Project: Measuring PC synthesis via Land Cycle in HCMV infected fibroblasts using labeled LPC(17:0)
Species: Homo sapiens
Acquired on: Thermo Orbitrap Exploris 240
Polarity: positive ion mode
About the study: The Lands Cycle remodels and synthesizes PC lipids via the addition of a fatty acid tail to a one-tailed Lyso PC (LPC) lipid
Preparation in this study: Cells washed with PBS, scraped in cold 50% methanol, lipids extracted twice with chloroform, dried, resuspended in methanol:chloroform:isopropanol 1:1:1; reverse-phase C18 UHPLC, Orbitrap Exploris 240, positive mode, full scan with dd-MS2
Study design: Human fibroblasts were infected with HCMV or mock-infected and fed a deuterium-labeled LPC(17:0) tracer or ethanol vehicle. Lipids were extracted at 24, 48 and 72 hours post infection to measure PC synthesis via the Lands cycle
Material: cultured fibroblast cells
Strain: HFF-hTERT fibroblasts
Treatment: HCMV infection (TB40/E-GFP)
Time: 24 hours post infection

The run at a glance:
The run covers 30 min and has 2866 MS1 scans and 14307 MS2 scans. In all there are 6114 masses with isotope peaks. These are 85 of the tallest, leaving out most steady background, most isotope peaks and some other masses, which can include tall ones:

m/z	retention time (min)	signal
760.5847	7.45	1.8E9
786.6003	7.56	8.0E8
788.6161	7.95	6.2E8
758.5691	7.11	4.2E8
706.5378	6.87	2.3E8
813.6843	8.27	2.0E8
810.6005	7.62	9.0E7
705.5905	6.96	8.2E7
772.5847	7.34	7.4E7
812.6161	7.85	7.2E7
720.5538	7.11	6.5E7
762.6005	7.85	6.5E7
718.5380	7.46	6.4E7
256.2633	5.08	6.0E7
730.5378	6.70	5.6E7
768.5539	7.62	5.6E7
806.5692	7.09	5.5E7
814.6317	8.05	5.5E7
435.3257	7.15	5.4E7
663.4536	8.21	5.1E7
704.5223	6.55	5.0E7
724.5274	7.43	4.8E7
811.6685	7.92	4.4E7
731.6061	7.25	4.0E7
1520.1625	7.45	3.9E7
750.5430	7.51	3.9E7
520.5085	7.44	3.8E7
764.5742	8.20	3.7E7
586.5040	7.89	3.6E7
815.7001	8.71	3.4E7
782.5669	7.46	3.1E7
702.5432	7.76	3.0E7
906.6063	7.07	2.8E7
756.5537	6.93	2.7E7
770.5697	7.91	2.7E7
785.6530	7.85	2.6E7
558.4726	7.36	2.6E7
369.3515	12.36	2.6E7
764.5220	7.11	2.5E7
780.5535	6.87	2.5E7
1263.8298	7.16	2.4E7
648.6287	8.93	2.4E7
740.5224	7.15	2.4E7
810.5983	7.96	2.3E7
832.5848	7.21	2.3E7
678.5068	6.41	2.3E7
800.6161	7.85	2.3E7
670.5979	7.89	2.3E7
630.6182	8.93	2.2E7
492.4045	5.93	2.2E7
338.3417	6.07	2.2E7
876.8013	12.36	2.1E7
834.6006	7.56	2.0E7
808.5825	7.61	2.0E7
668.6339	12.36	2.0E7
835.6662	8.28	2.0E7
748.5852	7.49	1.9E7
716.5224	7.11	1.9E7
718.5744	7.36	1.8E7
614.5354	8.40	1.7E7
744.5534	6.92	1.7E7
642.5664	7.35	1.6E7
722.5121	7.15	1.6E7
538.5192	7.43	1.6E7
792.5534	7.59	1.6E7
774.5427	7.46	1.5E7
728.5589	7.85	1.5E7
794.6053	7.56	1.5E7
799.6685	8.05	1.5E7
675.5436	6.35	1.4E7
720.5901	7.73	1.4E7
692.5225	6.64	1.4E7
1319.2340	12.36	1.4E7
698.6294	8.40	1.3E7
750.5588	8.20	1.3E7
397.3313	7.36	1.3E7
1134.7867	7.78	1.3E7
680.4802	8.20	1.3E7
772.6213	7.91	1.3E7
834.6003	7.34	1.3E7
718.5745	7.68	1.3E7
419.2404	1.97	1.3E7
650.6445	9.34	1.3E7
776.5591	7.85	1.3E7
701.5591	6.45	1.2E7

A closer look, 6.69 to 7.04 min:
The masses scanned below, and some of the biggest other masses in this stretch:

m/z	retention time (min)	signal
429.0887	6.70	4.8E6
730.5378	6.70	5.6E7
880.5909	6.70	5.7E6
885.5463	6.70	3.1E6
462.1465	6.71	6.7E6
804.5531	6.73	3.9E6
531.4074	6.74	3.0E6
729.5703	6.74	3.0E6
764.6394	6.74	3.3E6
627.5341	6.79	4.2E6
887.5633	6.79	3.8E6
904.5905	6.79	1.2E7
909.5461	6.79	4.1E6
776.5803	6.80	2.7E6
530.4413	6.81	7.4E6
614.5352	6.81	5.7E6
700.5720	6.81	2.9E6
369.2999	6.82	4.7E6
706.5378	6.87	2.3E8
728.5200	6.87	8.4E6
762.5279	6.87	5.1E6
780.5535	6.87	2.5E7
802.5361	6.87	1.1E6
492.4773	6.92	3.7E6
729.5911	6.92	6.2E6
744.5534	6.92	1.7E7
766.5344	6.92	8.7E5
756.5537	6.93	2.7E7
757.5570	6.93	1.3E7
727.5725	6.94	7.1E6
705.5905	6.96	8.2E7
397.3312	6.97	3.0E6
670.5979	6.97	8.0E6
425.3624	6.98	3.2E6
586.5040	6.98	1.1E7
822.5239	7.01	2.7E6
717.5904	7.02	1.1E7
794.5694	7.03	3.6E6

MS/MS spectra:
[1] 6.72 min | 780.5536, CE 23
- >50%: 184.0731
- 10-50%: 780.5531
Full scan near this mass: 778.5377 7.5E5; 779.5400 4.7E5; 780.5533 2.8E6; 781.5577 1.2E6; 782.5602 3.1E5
Likely formula C44H78NO8P ([M+H]+, ion C44H79NO8P+). Likely class: Glycerophospholipids. A better scan would help confirm this.
Assigned peaks:
780.5531 C44H79NO8P+ precursor
184.0731 C5H15NO4P+

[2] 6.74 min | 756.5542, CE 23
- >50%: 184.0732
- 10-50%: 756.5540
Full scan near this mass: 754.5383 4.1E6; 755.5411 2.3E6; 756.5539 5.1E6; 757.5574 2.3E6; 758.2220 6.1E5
Lipid PC 34:3 (C42H78NO8P, [M+H]+); chains and positions are not fixed.
Assigned peaks:
756.5540 C42H79NO8P+ precursor
184.0732 C5H15NO4P+

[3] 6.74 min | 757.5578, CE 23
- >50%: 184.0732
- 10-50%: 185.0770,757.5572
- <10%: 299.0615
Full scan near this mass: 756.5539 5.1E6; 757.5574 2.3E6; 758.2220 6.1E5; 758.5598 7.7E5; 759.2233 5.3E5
Probably PC 34:3, C42H78NO8P, as [M+H]+. The selected precursor is its M+1 isotope peak.

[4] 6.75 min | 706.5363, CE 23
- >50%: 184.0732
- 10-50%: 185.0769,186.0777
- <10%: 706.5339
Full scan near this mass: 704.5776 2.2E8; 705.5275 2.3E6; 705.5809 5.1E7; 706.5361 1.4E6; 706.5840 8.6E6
Lipid PC 30:0 (C38H76NO8P, [M+H]+); chains and positions are not fixed.
Assigned peaks:
706.5339 C38H77NO8P+ precursor
184.0732 C5H15NO4P+

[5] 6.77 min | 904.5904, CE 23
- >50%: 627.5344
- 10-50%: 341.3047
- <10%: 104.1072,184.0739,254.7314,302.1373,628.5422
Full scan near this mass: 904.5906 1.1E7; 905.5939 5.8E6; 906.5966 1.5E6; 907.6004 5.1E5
Lipid: PI 38:4 (C47H83O13P, [M+NH4]+). Sum composition; the individual chains are not resolved.
Assigned peaks:
628.5422 C37H75NO4P+
627.5344 C41H71O4+
341.3047 C21H41O3+

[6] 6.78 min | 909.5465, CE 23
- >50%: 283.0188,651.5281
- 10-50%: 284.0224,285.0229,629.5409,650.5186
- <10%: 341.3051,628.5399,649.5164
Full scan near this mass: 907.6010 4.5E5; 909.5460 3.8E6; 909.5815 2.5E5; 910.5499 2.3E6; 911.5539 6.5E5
Appears at about the same time as scan 5, and together they fit one molecule, C47H83O13P, as [M+NH4]+ there and [M+Na]+ here. Tentatively the lipid PI 38:4 (C47H83O13P, [M+Na]+).
Assigned peaks:
341.3051 C21H41O3+
283.0188 C6H13NaO9P+

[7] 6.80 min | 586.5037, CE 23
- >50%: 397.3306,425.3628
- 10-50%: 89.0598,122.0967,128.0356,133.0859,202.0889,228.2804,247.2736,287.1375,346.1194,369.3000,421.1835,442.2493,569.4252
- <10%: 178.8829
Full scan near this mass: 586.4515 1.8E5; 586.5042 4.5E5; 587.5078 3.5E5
Ion formula probably C34H68NO6+.
Assigned peaks:
425.3628 C26H49O4+
397.3306 C24H45O4+
369.3000 C22H41O4+

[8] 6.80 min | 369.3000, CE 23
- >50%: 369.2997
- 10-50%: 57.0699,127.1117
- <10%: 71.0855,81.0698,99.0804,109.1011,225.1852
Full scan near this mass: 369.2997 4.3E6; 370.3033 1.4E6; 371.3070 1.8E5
Composition C22H41O4+; not identified further.
Assigned peaks:
369.2997 C22H41O4+ precursor
225.1852 C14H25O2+
127.1117 C8H15O+
109.1011 C8H13+
99.0804 C6H11O+
81.0698 C6H9+
71.0855 C5H11+
57.0699 C4H9+

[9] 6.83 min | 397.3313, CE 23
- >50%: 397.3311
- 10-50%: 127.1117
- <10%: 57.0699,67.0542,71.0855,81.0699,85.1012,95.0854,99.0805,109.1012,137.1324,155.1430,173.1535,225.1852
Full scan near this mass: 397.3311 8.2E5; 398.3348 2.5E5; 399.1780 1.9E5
Elutes with scan 7, whose fragments include this mass, so it may be a piece formed before the scan. Going by this scan only: Composition C24H45O4+; not identified further.
Assigned peaks:
397.3311 C24H45O4+ precursor
225.1852 C14H25O2+
173.1535 C10H21O2+
155.1430 C10H19O+
137.1324 C10H17+
127.1117 C8H15O+
109.1012 C8H13+
99.0805 C6H11O+
95.0854 C7H11+
85.1012 C6H13+
81.0699 C6H9+
71.0855 C5H11+
67.0542 C5H7+
57.0699 C4H9+

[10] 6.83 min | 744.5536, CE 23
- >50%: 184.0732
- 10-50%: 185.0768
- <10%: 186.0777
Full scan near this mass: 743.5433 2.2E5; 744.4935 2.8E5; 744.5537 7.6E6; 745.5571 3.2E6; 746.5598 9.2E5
Likely formula C41H78NO8P ([M+H]+, ion C41H79NO8P+).
Assigned peaks:
184.0732 C5H15NO4P+

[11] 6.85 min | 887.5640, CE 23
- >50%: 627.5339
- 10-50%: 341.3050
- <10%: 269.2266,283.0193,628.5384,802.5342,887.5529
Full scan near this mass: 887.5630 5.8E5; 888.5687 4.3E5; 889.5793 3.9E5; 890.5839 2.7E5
Comes out with scan 5, and together they fit one molecule, C47H83O13P, as [M+NH4]+ there and [M+H]+ here. So this ion is probably C47H84O13P+.
Assigned peaks:
627.5339 C41H71O4+
341.3050 C21H41O3+
269.2266 C20H29+

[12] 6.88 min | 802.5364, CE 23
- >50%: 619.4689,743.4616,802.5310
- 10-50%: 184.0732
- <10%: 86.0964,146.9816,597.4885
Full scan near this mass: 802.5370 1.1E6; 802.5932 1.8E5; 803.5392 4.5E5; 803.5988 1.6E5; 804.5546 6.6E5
Elutes with scan 1, and together they fit one molecule, C44H78NO8P, as [M+H]+ there and [M+Na]+ here. Probably PC 36:5, C44H78NO8P, as [M+Na]+.
Assigned peaks:
802.5310 C44H78NNaO8P+ precursor
743.4616 C41H69NaO8P+ (C3H9N lost)
597.4885 C39H65O4+
146.9816 C2H5NaO4P+
86.0964 C5H12N+

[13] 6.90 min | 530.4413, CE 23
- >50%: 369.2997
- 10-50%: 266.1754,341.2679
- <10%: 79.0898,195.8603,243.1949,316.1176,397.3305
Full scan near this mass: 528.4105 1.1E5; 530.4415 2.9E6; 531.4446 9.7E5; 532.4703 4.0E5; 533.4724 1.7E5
Composition C30H60NO6+; not identified further.
Assigned peaks:
397.3305 C24H45O4+
369.2997 C22H41O4+
341.2679 C20H37O4+
266.1754 C15H24NO3+
243.1949 C14H27O3+

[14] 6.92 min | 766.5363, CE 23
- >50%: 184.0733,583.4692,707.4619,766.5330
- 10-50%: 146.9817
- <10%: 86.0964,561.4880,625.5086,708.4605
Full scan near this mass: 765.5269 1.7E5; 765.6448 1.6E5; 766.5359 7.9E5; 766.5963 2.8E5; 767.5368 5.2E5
Elutes with scan 10, and the two masses fit one molecule, C41H78NO8P, as [M+H]+ there and [M+Na]+ here. So this ion is probably C41H78NNaO8P+.
Assigned peaks:
766.5330 C41H78NNaO8P+ precursor
707.4619 C38H69NaO8P+ (C3H9N lost)
561.4880 C36H65O4+
146.9817 C2H5NaO4P+
86.0964 C5H12N+

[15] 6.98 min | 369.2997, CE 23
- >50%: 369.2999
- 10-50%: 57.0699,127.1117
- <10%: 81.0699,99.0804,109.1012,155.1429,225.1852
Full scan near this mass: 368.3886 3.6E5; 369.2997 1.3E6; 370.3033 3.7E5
Elutes with scan 13, which has this ion among its fragments, so it may be a piece broken off in the ion source. Going by this scan only: Composition C22H41O4+; not identified further.
Assigned peaks:
369.2999 C22H41O4+ precursor
225.1852 C14H25O2+
155.1429 C10H19O+
127.1117 C8H15O+
109.1012 C8H13+
99.0804 C6H11O+
81.0699 C6H9+
57.0699 C4H9+

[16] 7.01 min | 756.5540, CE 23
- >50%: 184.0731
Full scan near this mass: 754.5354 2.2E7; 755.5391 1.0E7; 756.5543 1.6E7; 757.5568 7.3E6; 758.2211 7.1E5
Likely formula C42H78NO8P ([M+H]+, ion C42H79NO8P+).
Assigned peaks:
184.0731 C5H15NO4P+

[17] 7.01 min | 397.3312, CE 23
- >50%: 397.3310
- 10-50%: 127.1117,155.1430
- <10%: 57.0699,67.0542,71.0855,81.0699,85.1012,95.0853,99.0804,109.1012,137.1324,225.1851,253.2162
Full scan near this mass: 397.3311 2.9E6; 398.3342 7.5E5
This mass peaks at the same time as that of scan 7, which has this ion among its fragments, so it may be a piece broken off in the ion source. Without that clue: Composition C24H45O4+; not identified further. Likely class: Fatty Acyls. Possibly formed in the source.
Assigned peaks:
397.3310 C24H45O4+ precursor
253.2162 C16H29O2+
225.1851 C14H25O2+
155.1430 C10H19O+
137.1324 C10H17+
127.1117 C8H15O+
109.1012 C8H13+
99.0804 C6H11O+
95.0853 C7H11+
85.1012 C6H13+
81.0699 C6H9+
71.0855 C5H11+
67.0542 C5H7+
57.0699 C4H9+

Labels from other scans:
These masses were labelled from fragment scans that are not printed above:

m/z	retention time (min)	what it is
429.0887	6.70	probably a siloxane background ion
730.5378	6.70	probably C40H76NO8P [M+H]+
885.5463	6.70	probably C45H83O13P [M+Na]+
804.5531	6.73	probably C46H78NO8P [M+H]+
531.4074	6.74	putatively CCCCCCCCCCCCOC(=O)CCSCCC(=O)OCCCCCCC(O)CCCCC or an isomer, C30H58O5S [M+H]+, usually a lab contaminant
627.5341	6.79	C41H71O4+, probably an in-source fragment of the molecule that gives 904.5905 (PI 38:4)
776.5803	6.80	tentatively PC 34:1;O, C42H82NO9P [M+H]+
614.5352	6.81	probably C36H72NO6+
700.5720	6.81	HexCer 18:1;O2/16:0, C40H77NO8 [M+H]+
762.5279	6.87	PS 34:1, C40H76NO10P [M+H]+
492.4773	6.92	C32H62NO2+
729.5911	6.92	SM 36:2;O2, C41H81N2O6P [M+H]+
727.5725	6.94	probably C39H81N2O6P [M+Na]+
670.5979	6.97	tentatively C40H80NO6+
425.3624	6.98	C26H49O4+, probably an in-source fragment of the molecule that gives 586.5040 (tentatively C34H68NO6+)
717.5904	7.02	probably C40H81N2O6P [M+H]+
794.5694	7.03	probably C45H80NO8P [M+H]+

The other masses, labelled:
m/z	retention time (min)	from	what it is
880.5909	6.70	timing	probably [M+NH4]+ of the molecule that gives 885.5463 (C45H83O13P)
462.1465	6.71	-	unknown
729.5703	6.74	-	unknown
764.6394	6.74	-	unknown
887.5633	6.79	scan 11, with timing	probably [M+H]+ of the molecule that gives 904.5905 (PI 38:4)
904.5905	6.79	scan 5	PI 38:4, C47H83O13P [M+NH4]+
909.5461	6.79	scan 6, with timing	probably [M+Na]+ of the molecule that gives 904.5905 (PI 38:4)
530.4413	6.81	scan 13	C30H60NO6+
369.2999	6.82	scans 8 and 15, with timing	C22H41O4+, probably an in-source fragment of the molecule that gives 530.4413 (C30H60NO6+)
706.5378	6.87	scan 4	PC 30:0, C38H76NO8P [M+H]+
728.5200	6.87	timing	probably [M+Na]+ of the molecule that gives 706.5378 (PC 30:0)
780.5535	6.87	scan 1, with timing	probably [M+H]+ of the molecule that gives 802.5361 (likely PC 36:5)
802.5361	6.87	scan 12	likely PC 36:5, C44H78NO8P [M+Na]+
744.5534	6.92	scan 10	probably C41H78NO8P [M+H]+
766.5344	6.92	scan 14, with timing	probably [M+Na]+ of the molecule that gives 744.5534 (C41H78NO8P)
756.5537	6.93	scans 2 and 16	PC 34:3, C42H78NO8P [M+H]+
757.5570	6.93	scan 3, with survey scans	probably an isotope peak of 756.5537
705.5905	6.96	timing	probably [M+H]+ of the molecule that gives 727.5725 (C39H81N2O6P)
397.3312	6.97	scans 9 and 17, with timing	C24H45O4+, probably an in-source fragment of the molecule that gives 586.5040 (tentatively C34H68NO6+)
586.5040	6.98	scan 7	tentatively C34H68NO6+
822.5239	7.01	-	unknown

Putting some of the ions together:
- At 6.70 min, 2 masses probably come from one molecule, C45H83O13P: 885.5463 [M+Na]+ and 880.5909 [M+NH4]+.
- At 6.79 min, 4 masses probably come from one molecule, PI 38:4 (C47H83O13P): 904.5905 [M+NH4]+, 887.5633 [M+H]+, 909.5461 [M+Na]+ and 627.5341 fragment.
- At 6.87 min, 2 masses probably come from one molecule, PC 30:0 (C38H76NO8P): 706.5378 [M+H]+ and 728.5200 [M+Na]+.
- At 6.87 min, 2 masses probably come from one molecule, likely PC 36:5 (C44H78NO8P): 802.5361 [M+Na]+ and 780.5535 [M+H]+.
- At 6.92 min, 2 masses probably come from one molecule, C41H78NO8P: 744.5534 [M+H]+ and 766.5344 [M+Na]+.
- At 6.94 min, 2 masses probably come from one molecule, C39H81N2O6P: 727.5725 [M+Na]+ and 705.5905 [M+H]+.